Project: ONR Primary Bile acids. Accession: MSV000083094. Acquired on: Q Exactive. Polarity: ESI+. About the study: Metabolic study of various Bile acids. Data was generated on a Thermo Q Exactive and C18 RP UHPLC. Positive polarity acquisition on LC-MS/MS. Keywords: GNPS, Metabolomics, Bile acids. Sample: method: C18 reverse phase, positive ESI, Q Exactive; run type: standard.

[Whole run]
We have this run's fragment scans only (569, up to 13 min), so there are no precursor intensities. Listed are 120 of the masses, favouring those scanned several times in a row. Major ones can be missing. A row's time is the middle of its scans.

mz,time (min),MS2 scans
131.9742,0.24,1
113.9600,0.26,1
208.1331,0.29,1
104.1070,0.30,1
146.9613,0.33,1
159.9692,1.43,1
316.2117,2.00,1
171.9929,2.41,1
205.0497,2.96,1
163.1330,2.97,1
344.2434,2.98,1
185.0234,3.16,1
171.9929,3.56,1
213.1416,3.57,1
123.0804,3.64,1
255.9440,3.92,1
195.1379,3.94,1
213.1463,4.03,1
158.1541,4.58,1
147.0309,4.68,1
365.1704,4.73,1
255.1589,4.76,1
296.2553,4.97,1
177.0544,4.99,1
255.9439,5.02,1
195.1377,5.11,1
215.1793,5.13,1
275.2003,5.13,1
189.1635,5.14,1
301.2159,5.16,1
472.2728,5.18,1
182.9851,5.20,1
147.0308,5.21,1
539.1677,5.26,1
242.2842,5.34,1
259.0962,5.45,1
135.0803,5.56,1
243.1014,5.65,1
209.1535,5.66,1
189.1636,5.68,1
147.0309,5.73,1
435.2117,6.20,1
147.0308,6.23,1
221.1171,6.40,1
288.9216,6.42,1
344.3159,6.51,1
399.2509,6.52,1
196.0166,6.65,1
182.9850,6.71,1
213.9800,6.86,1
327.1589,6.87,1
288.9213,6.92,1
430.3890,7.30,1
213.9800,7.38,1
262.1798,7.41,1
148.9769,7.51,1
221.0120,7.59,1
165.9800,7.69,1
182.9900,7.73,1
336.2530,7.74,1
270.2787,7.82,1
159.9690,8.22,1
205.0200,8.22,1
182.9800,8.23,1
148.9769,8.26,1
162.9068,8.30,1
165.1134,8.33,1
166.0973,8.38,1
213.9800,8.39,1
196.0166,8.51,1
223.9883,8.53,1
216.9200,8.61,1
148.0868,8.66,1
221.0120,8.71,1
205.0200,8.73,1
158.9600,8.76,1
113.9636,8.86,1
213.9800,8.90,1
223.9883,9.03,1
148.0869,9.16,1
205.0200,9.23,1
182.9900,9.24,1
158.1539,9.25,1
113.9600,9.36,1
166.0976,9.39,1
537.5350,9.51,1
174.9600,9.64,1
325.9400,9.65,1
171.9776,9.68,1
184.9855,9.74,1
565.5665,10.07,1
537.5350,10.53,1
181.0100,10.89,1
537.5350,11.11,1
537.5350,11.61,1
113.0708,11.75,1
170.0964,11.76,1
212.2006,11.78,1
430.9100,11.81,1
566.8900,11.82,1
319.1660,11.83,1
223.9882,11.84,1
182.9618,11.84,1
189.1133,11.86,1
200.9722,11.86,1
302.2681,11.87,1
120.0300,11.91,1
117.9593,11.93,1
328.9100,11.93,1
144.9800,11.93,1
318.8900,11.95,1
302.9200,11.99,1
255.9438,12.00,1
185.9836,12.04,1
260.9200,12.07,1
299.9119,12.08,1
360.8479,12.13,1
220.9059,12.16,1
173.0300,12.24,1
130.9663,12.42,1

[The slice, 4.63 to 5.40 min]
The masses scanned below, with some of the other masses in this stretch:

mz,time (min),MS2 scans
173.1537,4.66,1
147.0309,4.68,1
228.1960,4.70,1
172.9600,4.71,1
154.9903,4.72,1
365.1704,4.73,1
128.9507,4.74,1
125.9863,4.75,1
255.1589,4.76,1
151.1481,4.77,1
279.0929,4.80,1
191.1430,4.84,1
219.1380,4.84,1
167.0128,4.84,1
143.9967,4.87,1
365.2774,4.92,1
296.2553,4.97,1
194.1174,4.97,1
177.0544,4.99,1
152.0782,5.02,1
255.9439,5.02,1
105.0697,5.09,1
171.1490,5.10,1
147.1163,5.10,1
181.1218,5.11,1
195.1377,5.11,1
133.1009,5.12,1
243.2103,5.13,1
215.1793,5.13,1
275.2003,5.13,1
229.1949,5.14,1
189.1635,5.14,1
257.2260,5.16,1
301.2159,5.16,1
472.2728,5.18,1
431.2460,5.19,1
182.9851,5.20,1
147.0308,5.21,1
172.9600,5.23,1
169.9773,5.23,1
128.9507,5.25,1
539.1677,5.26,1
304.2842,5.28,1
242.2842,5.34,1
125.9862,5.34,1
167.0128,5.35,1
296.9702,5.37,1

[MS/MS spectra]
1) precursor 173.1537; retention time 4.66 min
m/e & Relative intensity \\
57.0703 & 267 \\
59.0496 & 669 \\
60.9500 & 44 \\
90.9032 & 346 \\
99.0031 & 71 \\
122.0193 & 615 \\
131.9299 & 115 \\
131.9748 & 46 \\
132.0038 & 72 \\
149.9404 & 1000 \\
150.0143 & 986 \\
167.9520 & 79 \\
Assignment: The ion is C10H21O2+. Much of the strong signal is not assigned to this ion.

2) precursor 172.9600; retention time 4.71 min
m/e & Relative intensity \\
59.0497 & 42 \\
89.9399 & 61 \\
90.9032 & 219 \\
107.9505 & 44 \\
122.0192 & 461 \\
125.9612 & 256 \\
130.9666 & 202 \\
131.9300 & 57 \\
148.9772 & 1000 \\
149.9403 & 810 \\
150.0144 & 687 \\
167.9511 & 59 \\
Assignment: Likely inorganic or metal-containing ion. Estimated probability 0.80.

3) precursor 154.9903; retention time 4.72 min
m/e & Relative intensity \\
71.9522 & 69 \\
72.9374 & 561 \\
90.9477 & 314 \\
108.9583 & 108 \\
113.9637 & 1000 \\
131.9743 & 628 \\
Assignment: Likely inorganic or metal-containing ion. Estimated probability 0.80.

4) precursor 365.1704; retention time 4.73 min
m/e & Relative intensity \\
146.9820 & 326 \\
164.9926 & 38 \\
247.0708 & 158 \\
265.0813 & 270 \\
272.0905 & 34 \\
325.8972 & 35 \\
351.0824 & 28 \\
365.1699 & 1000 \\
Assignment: Likely bis(2-butoxyethyl) 2-hydroxyethyl phosphate, CCCCOCCOP(=O)(OCCO)OCCOCCCC (C14H31O7P, [M+Na]+). Estimated probability 0.73. Likely class: Organic phosphoric acids and derivatives.
Peak assignments:
  146.9820 C2H5NaO4P+
  164.9926 C2H7NaO5P+
  247.0708 C8H17NaO5P+ (loss of C6H14O2)
  265.0813 C8H19NaO6P+ (loss of C6H12O)
  365.1699 precursor
Candidates for C14H31O7P [M+Na]+, with the chance of each:
  73% bis(2-butoxyethyl) 2-hydroxyethyl phosphate, CCCCOCCOP(=O)(OCCO)OCCOCCCC
  27% other

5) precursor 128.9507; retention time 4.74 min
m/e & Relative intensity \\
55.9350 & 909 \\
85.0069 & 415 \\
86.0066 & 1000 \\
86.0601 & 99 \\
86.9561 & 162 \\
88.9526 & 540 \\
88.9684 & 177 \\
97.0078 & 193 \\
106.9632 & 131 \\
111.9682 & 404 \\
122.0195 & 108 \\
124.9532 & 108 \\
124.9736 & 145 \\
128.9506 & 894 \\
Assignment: Likely inorganic or metal-containing ion. Estimated probability 0.80.

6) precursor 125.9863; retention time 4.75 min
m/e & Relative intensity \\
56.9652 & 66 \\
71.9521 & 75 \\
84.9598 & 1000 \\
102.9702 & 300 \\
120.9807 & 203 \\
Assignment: Reads as calcium adduct ion (CaC3H4NO2+). Estimated probability 0.65.

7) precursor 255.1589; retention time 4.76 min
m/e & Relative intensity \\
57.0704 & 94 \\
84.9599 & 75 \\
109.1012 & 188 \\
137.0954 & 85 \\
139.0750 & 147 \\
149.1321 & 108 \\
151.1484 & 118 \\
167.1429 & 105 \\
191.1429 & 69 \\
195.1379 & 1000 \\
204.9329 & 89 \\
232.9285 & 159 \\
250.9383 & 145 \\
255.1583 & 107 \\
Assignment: Ion C14H23O4+, likely [M+H]+ of C14H22O4; structure open. Estimated probability 0.90.
Peak assignments:
  57.0704 C4H9+ (loss of C10H14O4)
  109.1012 C8H13+ (loss of C6H10O4)
  137.0954 C9H13O+ (loss of C5H10O3)
  139.0750 C8H11O2+ (loss of C6H12O2)
  149.1321 C11H17+ (loss of C3H6O4)
  151.1484 C11H19+ (loss of C3H4O4)
  167.1429 C11H19O+ (loss of C3H4O3)
  191.1429 C13H19O+ (loss of CH2O2 + H2O)
  195.1379 C12H19O2+ (loss of C2H4O2)
  255.1583 precursor

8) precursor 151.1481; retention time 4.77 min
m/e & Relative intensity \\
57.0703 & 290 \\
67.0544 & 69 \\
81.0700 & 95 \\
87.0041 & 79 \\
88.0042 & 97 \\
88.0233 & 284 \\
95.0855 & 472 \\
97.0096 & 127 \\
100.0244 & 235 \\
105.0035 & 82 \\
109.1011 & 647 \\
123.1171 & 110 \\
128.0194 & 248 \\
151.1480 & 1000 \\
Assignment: Best ion formula, uncertain: C11H19+. The call may need more than this one scan. Estimated probability 0.84.
Peak assignments:
  57.0703 C4H9+ (loss of C7H10)
  67.0544 C5H7+ (loss of C6H12)
  81.0700 C6H9+ (loss of C5H10)
  95.0855 C7H11+ (loss of C4H8)
  109.1011 C8H13+ (loss of C3H6)
  123.1171 C9H15+ (loss of C2H4)
  151.1480 precursor

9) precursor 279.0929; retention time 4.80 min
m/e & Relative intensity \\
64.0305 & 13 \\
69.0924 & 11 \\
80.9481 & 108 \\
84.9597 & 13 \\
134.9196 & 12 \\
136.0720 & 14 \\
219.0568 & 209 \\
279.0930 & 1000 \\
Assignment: Best ion formula, uncertain: C18H16OP+. A better scan would help confirm this.

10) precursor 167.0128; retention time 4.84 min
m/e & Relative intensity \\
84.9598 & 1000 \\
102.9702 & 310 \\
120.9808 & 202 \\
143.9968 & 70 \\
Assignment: Likely inorganic or metal-containing ion. Estimated probability 0.80.

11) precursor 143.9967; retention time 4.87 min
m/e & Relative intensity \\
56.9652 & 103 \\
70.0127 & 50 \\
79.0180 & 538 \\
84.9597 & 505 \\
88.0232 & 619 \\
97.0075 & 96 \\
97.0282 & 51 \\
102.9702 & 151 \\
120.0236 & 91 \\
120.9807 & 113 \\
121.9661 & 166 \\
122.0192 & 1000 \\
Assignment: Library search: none. No formula scored well.

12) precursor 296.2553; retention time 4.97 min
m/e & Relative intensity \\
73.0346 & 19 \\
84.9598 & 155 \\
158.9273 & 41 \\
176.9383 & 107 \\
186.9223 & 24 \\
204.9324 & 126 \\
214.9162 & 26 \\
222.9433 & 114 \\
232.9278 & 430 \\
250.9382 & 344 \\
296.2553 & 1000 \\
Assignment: Likely inorganic or metal-containing ion. Estimated probability 0.80.

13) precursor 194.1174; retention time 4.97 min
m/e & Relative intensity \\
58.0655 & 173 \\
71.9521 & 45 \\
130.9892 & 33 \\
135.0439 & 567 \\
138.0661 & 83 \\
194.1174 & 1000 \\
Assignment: Tentatively (4-carboxyphenyl)methyl-trimethylazanium, C[N+](C)(C)Cc1ccc(C(=O)O)cc1 (C11H16NO2, [M]+). Estimated probability 0.57.
Peak assignments:
  58.0655 C3H8N+ (loss of C8H8O2)
  135.0439 C8H7O2+ (loss of C3H9N)
  194.1174 precursor
Candidates for C11H16NO2 [M]+, with the chance of each:
  57% (4-carboxyphenyl)methyl-trimethylazanium, C[N+](C)(C)Cc1ccc(C(=O)O)cc1
  6% (3-carboxyphenyl)methyl-trimethylazanium, C[N+](C)(C)Cc1cccc(C(=O)O)c1
  37% other

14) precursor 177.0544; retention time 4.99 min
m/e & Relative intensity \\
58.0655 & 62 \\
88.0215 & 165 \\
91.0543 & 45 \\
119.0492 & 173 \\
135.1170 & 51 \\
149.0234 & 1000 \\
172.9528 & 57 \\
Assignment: Likely Monoethyl phthalate, CCOC(=O)c1ccccc1C(=O)O (C10H10O4, [M+H-H2O]+). Estimated probability 0.73.
Peak assignments:
  91.0543 C7H7+ (loss of C3H2O3)
  119.0492 C8H7O+ (loss of C2H2O2)
  149.0234 C8H5O3+ (loss of C2H4)
Candidates for C10H10O4 [M+H-H2O]+, with the chance of each:
  73% Monoethyl phthalate, CCOC(=O)c1ccccc1C(=O)O
  27% other

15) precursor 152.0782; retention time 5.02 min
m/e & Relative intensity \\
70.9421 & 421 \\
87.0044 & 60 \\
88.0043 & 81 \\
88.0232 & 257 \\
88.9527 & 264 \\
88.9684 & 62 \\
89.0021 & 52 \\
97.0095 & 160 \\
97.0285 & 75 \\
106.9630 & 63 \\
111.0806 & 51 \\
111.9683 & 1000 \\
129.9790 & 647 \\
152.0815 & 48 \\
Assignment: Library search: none. No formula scored well.

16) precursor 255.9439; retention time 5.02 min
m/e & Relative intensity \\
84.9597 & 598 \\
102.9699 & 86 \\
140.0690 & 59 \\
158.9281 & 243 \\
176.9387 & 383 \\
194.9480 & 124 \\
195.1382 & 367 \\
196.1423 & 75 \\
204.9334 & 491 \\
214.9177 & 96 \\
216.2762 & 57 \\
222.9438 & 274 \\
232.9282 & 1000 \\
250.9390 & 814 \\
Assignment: Likely inorganic or metal-containing ion. Estimated probability 0.80.

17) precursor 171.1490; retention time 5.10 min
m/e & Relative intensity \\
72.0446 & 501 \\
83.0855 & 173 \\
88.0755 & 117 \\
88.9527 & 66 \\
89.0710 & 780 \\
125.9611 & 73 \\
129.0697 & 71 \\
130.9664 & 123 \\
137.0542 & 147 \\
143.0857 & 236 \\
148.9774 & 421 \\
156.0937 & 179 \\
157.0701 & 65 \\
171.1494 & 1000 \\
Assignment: Tentatively 3-Cyclohexyl-1,1-dimethylurea, CN(C)C(=O)NC1CCCCC1 (C9H18N2O, [M+H]+). Estimated probability 0.54.
Peak assignments:
  72.0446 C3H6NO+ (loss of C6H13N)
  83.0855 C6H11+ (loss of C3H8N2O)
  88.0755 C4H10NO+ (loss of C5H9N)
  89.0710 C3H9N2O+ (loss of C6H10)
  171.1494 precursor
Candidates for C9H18N2O [M+H]+, with the chance of each:
  54% 3-Cyclohexyl-1,1-dimethylurea, CN(C)C(=O)NC1CCCCC1
  46% other

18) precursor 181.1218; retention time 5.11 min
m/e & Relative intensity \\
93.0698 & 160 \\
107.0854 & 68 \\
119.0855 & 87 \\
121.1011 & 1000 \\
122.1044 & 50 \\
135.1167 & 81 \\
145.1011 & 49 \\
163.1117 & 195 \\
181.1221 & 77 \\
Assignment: The ion is C11H17O2+. Estimated probability 1.00.
Peak assignments:
  93.0698 C7H9+ (loss of C4H8O2)
  107.0854 C8H11+ (loss of C3H6O2)
  119.0855 C9H11+ (loss of C2H6O2)
  121.1011 C9H13+ (loss of C2H4O2)
  135.1167 C10H15+ (loss of CH2O2)
  145.1011 C11H13+ (loss of 2 H2O)
  163.1117 C11H15O+ (loss of H2O)
  181.1221 precursor

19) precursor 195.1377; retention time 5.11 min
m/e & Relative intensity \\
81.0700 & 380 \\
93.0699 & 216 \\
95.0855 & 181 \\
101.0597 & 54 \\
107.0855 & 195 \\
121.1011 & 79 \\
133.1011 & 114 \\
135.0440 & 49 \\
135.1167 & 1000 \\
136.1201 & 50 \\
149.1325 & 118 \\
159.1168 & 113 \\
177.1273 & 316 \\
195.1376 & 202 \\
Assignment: The ion is C12H19O2+. Estimated probability 1.00.
Peak assignments:
  81.0700 C6H9+ (loss of C6H10O2)
  93.0699 C7H9+ (loss of C5H10O2)
  95.0855 C7H11+ (loss of C5H8O2)
  101.0597 C5H9O2+ (loss of C7H10)
  107.0855 C8H11+ (loss of C4H8O2)
  121.1011 C9H13+ (loss of C3H6O2)
  133.1011 C10H13+ (loss of C2H6O2)
  135.1167 C10H15+ (loss of C2H4O2)
  149.1325 C11H17+ (loss of CH2O2)
  159.1168 C12H15+ (loss of 2 H2O)
  177.1273 C12H17O+ (loss of H2O)
  195.1376 precursor

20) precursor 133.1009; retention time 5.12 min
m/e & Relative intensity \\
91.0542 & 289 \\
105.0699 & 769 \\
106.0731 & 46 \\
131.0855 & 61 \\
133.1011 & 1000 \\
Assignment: The ion is C10H13+. Estimated probability 1.00.
Peak assignments:
  91.0542 C7H7+ (loss of C3H6)
  105.0699 C8H9+ (loss of C2H4)
  133.1011 precursor

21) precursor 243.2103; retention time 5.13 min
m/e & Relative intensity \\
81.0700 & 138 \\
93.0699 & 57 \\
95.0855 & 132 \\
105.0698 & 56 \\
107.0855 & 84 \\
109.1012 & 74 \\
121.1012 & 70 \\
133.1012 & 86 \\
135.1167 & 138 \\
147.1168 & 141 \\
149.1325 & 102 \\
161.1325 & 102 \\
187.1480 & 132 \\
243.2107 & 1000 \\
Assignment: The ion is C18H27+. Estimated probability 1.00.
Peak assignments:
  81.0700 C6H9+ (loss of C12H18)
  93.0699 C7H9+ (loss of C11H18)
  95.0855 C7H11+ (loss of C11H16)
  105.0698 C8H9+ (loss of C10H18)
  107.0855 C8H11+ (loss of C10H16)
  109.1012 C8H13+ (loss of C10H14)
  121.1012 C9H13+ (loss of C9H14)
  133.1012 C10H13+ (loss of C8H14)
  135.1167 C10H15+ (loss of C8H12)
  147.1168 C11H15+ (loss of C7H12)
  149.1325 C11H17+ (loss of C7H10)
  161.1325 C12H17+ (loss of C6H10)
  187.1480 C14H19+ (loss of C4H8)
  243.2107 precursor

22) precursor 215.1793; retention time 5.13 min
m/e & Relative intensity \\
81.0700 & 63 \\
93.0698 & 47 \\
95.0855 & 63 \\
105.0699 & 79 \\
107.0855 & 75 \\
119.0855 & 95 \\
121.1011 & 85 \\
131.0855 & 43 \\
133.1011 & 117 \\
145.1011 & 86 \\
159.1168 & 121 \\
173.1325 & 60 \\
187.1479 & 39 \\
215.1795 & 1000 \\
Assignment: The ion is C16H23+. Estimated probability 1.00.
Peak assignments:
  81.0700 C6H9+ (loss of C10H14)
  93.0698 C7H9+ (loss of C9H14)
  95.0855 C7H11+ (loss of C9H12)
  105.0699 C8H9+ (loss of C8H14)
  107.0855 C8H11+ (loss of C8H12)
  119.0855 C9H11+ (loss of C7H12)
  121.1011 C9H13+ (loss of C7H10)
  131.0855 C10H11+ (loss of C6H12)
  133.1011 C10H13+ (loss of C6H10)
  145.1011 C11H13+ (loss of C5H10)
  159.1168 C12H15+ (loss of C4H8)
  173.1325 C13H17+ (loss of C3H6)
  187.1479 C14H19+ (loss of C2H4)
  215.1795 precursor

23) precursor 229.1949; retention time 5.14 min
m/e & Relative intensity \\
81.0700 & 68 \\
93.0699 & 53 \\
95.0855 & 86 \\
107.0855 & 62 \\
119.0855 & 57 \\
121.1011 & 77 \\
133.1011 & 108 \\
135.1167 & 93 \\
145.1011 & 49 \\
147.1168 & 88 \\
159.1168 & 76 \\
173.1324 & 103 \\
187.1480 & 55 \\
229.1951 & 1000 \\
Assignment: The ion is C17H25+. Estimated probability 0.99.
Peak assignments:
  81.0700 C6H9+ (loss of C11H16)
  93.0699 C7H9+ (loss of C10H16)
  95.0855 C7H11+ (loss of C10H14)
  107.0855 C8H11+ (loss of C9H14)
  119.0855 C9H11+ (loss of C8H14)
  121.1011 C9H13+ (loss of C8H12)
  133.1011 C10H13+ (loss of C7H12)
  135.1167 C10H15+ (loss of C7H10)
  145.1011 C11H13+ (loss of C6H12)
  147.1168 C11H15+ (loss of C6H10)
  159.1168 C12H15+ (loss of C5H10)
  173.1324 C13H17+ (loss of C4H8)
  187.1480 C14H19+ (loss of C3H6)
  229.1951 precursor

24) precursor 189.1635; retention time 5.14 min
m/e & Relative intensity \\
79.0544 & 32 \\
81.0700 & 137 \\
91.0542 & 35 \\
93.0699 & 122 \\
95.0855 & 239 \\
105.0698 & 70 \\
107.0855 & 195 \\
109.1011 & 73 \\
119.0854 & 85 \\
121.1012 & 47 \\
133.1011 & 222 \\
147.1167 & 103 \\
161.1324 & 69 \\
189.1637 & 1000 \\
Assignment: The ion is C14H21+. Estimated probability 1.00.
Peak assignments:
  79.0544 C6H7+ (loss of C8H14)
  81.0700 C6H9+ (loss of C8H12)
  91.0542 C7H7+ (loss of C7H14)
  93.0699 C7H9+ (loss of C7H12)
  95.0855 C7H11+ (loss of C7H10)
  105.0698 C8H9+ (loss of C6H12)
  107.0855 C8H11+ (loss of C6H10)
  109.1011 C8H13+ (loss of C6H8)
  119.0854 C9H11+ (loss of C5H10)
  121.1012 C9H13+ (loss of C5H8)
  133.1011 C10H13+ (loss of C4H8)
  147.1167 C11H15+ (loss of C3H6)
  161.1324 C12H17+ (loss of C2H4)
  189.1637 precursor

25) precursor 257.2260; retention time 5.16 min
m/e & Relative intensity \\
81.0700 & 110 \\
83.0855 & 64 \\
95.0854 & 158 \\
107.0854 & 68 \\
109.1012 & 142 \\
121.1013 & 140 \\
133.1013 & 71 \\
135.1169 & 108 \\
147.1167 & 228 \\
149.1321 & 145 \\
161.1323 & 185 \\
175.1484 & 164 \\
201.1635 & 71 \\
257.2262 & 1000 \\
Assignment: The ion is C19H29+. Estimated probability 1.00. Likely class: Steroids and steroid derivatives.
Peak assignments:
  81.0700 C6H9+ (loss of C13H20)
  83.0855 C6H11+ (loss of C13H18)
  95.0854 C7H11+ (loss of C12H18)
  107.0854 C8H11+ (loss of C11H18)
  109.1012 C8H13+ (loss of C11H16)
  121.1013 C9H13+ (loss of C10H16)
  133.1013 C10H13+ (loss of C9H16)
  135.1169 C10H15+ (loss of C9H14)
  147.1167 C11H15+ (loss of C8H14)
  149.1321 C11H17+ (loss of C8H12)
  161.1323 C12H17+ (loss of C7H12)
  175.1484 C13H19+ (loss of C6H10)
  201.1635 C15H21+ (loss of C4H8)
  257.2262 precursor
Candidates, with the chance of each:
  10% Androstane-3,17-diol, CC12CCC3C(CCC4CC(O)CCC43C)C1CCC2O as [M+H-2H2O]+
  9% CC12CCCC1C1CC=C3CC(O)CCC3(C)C1CC2 as [M+H-H2O]+
  9% CC12CCCC=C1CCC1C2CCC2(C)C(O)CCC12 as [M+H-H2O]+
  72% other

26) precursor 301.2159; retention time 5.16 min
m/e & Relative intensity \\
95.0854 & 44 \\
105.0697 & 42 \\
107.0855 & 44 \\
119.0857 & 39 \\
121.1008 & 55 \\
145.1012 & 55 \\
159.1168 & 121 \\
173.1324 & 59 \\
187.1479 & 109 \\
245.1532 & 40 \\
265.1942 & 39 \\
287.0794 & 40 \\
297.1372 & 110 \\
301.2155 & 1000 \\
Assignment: The ion is C20H29O2+. Estimated probability 0.98.
Peak assignments:
  95.0854 C7H11+
  105.0697 C8H9+ (loss of C12H20O2)
  107.0855 C8H11+ (loss of C12H18O2)
  119.0857 C9H11+ (loss of C11H18O2)
  121.1008 C9H13+ (loss of C11H16O2)
  145.1012 C11H13+ (loss of C9H16O2)
  159.1168 C12H15+ (loss of C8H14O2)
  173.1324 C13H17+ (loss of C7H12O2)
  187.1479 C14H19+ (loss of C6H10O2)
  245.1532 C16H21O2+ (loss of C4H8)
  265.1942 C20H25+ (loss of 2 H2O)
  301.2155 precursor

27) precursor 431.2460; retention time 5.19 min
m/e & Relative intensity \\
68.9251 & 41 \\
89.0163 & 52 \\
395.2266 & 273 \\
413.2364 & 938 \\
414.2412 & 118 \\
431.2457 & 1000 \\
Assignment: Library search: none. Tentative formulas, best first: C22H39O6S+, score 0.19; C25H36ClN2O2+, score 0.09. Losses from the precursor: H2O to 413.2364.

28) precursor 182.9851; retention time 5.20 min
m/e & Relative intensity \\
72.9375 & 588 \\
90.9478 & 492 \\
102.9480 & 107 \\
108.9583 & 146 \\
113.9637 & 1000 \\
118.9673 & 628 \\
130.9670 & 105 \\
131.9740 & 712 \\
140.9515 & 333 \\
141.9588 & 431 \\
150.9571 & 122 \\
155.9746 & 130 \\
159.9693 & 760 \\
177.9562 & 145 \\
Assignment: Likely inorganic or metal-containing ion. Estimated probability 0.80.

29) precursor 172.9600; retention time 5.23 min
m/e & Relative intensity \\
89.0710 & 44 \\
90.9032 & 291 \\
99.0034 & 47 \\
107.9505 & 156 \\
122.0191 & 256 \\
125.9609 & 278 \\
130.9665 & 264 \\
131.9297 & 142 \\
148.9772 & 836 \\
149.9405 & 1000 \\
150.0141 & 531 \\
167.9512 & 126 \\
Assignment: Likely inorganic or metal-containing ion. Estimated probability 0.80.

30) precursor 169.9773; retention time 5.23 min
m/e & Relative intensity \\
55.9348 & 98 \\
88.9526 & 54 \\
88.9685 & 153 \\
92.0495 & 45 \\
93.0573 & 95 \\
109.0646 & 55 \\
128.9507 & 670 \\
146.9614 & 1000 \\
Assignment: Likely inorganic or metal-containing ion. Estimated probability 0.80.

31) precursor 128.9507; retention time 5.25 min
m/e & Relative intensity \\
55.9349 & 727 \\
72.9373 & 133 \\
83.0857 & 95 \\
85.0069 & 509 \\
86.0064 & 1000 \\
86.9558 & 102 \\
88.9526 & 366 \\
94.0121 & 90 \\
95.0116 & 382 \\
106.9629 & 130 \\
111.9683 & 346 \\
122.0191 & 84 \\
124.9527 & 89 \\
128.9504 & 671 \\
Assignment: Likely inorganic or metal-containing ion. Estimated probability 0.80.

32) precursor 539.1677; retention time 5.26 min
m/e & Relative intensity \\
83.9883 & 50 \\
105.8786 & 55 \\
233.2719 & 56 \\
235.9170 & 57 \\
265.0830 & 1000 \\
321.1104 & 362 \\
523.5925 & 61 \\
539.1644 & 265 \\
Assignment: Best ion formula, uncertain: C30H28NaO8+. This ion alone may not settle the call. Estimated probability 0.52.
Peak assignments:
  265.0830 C15H14NaO3+
  321.1104 C18H18NaO4+
  539.1644 precursor

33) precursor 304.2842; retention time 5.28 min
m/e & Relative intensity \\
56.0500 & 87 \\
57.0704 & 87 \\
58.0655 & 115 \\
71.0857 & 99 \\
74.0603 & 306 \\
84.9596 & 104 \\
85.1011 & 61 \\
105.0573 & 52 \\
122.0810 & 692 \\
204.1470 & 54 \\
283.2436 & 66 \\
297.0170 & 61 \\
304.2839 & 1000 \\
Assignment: Ion C17H38NO3+, likely [M+H]+ of C17H37NO3; structure open. Estimated probability 0.78.
Peak assignments:
  56.0500 C3H6N+
  57.0704 C4H9+
  58.0655 C3H8N+
  71.0857 C5H11+
  74.0603 C3H8NO+
  85.1011 C6H13+
  122.0810 C4H12NO3+ (loss of C13H26)
  304.2839 precursor
Candidates for C17H37NO3 [M+H]+, with the chance of each:
  51% N,N-bis(2-hydroxyethyl)tridecan-1-amine oxide, CCCCCCCCCCCCC[N+]([O-])(CCO)CCO
  3% CCCCCCCCCCCC(C)[N+]([O-])(CCO)CCO (in silico)
  46% other

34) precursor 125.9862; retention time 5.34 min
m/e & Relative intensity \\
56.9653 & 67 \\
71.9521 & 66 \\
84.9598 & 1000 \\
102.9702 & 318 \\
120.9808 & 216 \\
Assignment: Reads as calcium adduct ion (CaC3H4NO2+). Estimated probability 0.65.

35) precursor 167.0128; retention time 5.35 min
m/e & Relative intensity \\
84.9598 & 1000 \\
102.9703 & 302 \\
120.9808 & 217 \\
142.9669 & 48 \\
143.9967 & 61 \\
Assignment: Likely inorganic or metal-containing ion. Estimated probability 0.80.

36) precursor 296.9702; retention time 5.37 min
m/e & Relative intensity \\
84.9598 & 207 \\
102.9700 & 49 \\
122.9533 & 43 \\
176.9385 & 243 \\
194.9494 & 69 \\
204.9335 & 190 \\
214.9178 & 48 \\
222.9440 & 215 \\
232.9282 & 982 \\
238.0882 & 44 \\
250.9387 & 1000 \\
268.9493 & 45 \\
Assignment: Likely inorganic or metal-containing ion. Estimated probability 0.80.

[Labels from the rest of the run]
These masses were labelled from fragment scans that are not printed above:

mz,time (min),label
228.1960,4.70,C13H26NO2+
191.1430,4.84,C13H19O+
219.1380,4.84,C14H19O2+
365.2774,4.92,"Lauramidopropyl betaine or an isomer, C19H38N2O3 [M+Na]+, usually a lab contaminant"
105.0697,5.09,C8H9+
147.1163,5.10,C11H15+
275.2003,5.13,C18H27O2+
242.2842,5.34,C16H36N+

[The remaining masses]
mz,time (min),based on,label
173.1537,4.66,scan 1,probably C10H21O2+ (the spectrum may be mixed)
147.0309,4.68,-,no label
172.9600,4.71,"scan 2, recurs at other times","probably an inorganic or metal-containing ion (perhaps background, or a peak's tail)"
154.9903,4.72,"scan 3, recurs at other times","probably an inorganic or metal-containing ion (perhaps background, or a peak's tail)"
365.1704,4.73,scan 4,"likely bis(2-butoxyethyl) 2-hydroxyethyl phosphate, C14H31O7P [M+Na]+, usually a lab contaminant"
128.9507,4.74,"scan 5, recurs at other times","probably an inorganic or metal-containing ion (perhaps background, or a peak's tail)"
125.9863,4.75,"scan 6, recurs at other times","probably a calcium adduct ion (perhaps background, or a peak's tail)"
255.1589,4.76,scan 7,probably C14H22O4 [M+H]+
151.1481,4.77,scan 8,tentatively C11H19+
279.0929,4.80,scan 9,tentatively C18H16OP+
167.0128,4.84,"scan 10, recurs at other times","probably an inorganic or metal-containing ion (perhaps background, or a peak's tail)"
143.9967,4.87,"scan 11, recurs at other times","no label (perhaps background, or a peak's tail)"
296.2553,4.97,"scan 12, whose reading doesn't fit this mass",no label
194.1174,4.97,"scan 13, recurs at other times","tentatively (4-carboxyphenyl)methyl-trimethylazanium, C11H16NO2 [M]+, usually a lab contaminant (perhaps background, or a peak's tail)"
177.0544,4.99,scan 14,"likely Monoethyl phthalate, C10H10O4 [M+H-H2O]+, usually a lab contaminant"
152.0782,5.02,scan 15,no label
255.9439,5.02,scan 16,probably an inorganic or metal-containing ion
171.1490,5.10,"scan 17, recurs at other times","tentatively 3-Cyclohexyl-1,1-dimethylurea, C9H18N2O [M+H]+ (perhaps background, or a peak's tail)"
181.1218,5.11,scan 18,C11H17O2+
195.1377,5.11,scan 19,C12H19O2+
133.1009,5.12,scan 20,C10H13+
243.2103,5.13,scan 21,C18H27+
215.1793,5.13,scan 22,C16H23+
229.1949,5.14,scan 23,C17H25+
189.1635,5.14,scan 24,C14H21+
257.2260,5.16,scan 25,C19H29+
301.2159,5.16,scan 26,C20H29O2+
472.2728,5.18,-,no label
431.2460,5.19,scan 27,no label
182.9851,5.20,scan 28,probably an inorganic or metal-containing ion
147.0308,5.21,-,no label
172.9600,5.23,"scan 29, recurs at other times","probably an inorganic or metal-containing ion (perhaps background, or a peak's tail)"
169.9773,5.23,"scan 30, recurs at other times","probably an inorganic or metal-containing ion (perhaps background, or a peak's tail)"
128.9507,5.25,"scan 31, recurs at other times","probably an inorganic or metal-containing ion (perhaps background, or a peak's tail)"
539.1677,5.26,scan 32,tentatively C30H28NaO8+
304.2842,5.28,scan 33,probably C17H37NO3 [M+H]+
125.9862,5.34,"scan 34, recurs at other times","probably a calcium adduct ion (perhaps background, or a peak's tail)"
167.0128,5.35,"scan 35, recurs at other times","probably an inorganic or metal-containing ion (perhaps background, or a peak's tail)"
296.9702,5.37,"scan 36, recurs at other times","probably an inorganic or metal-containing ion (perhaps background, or a peak's tail)"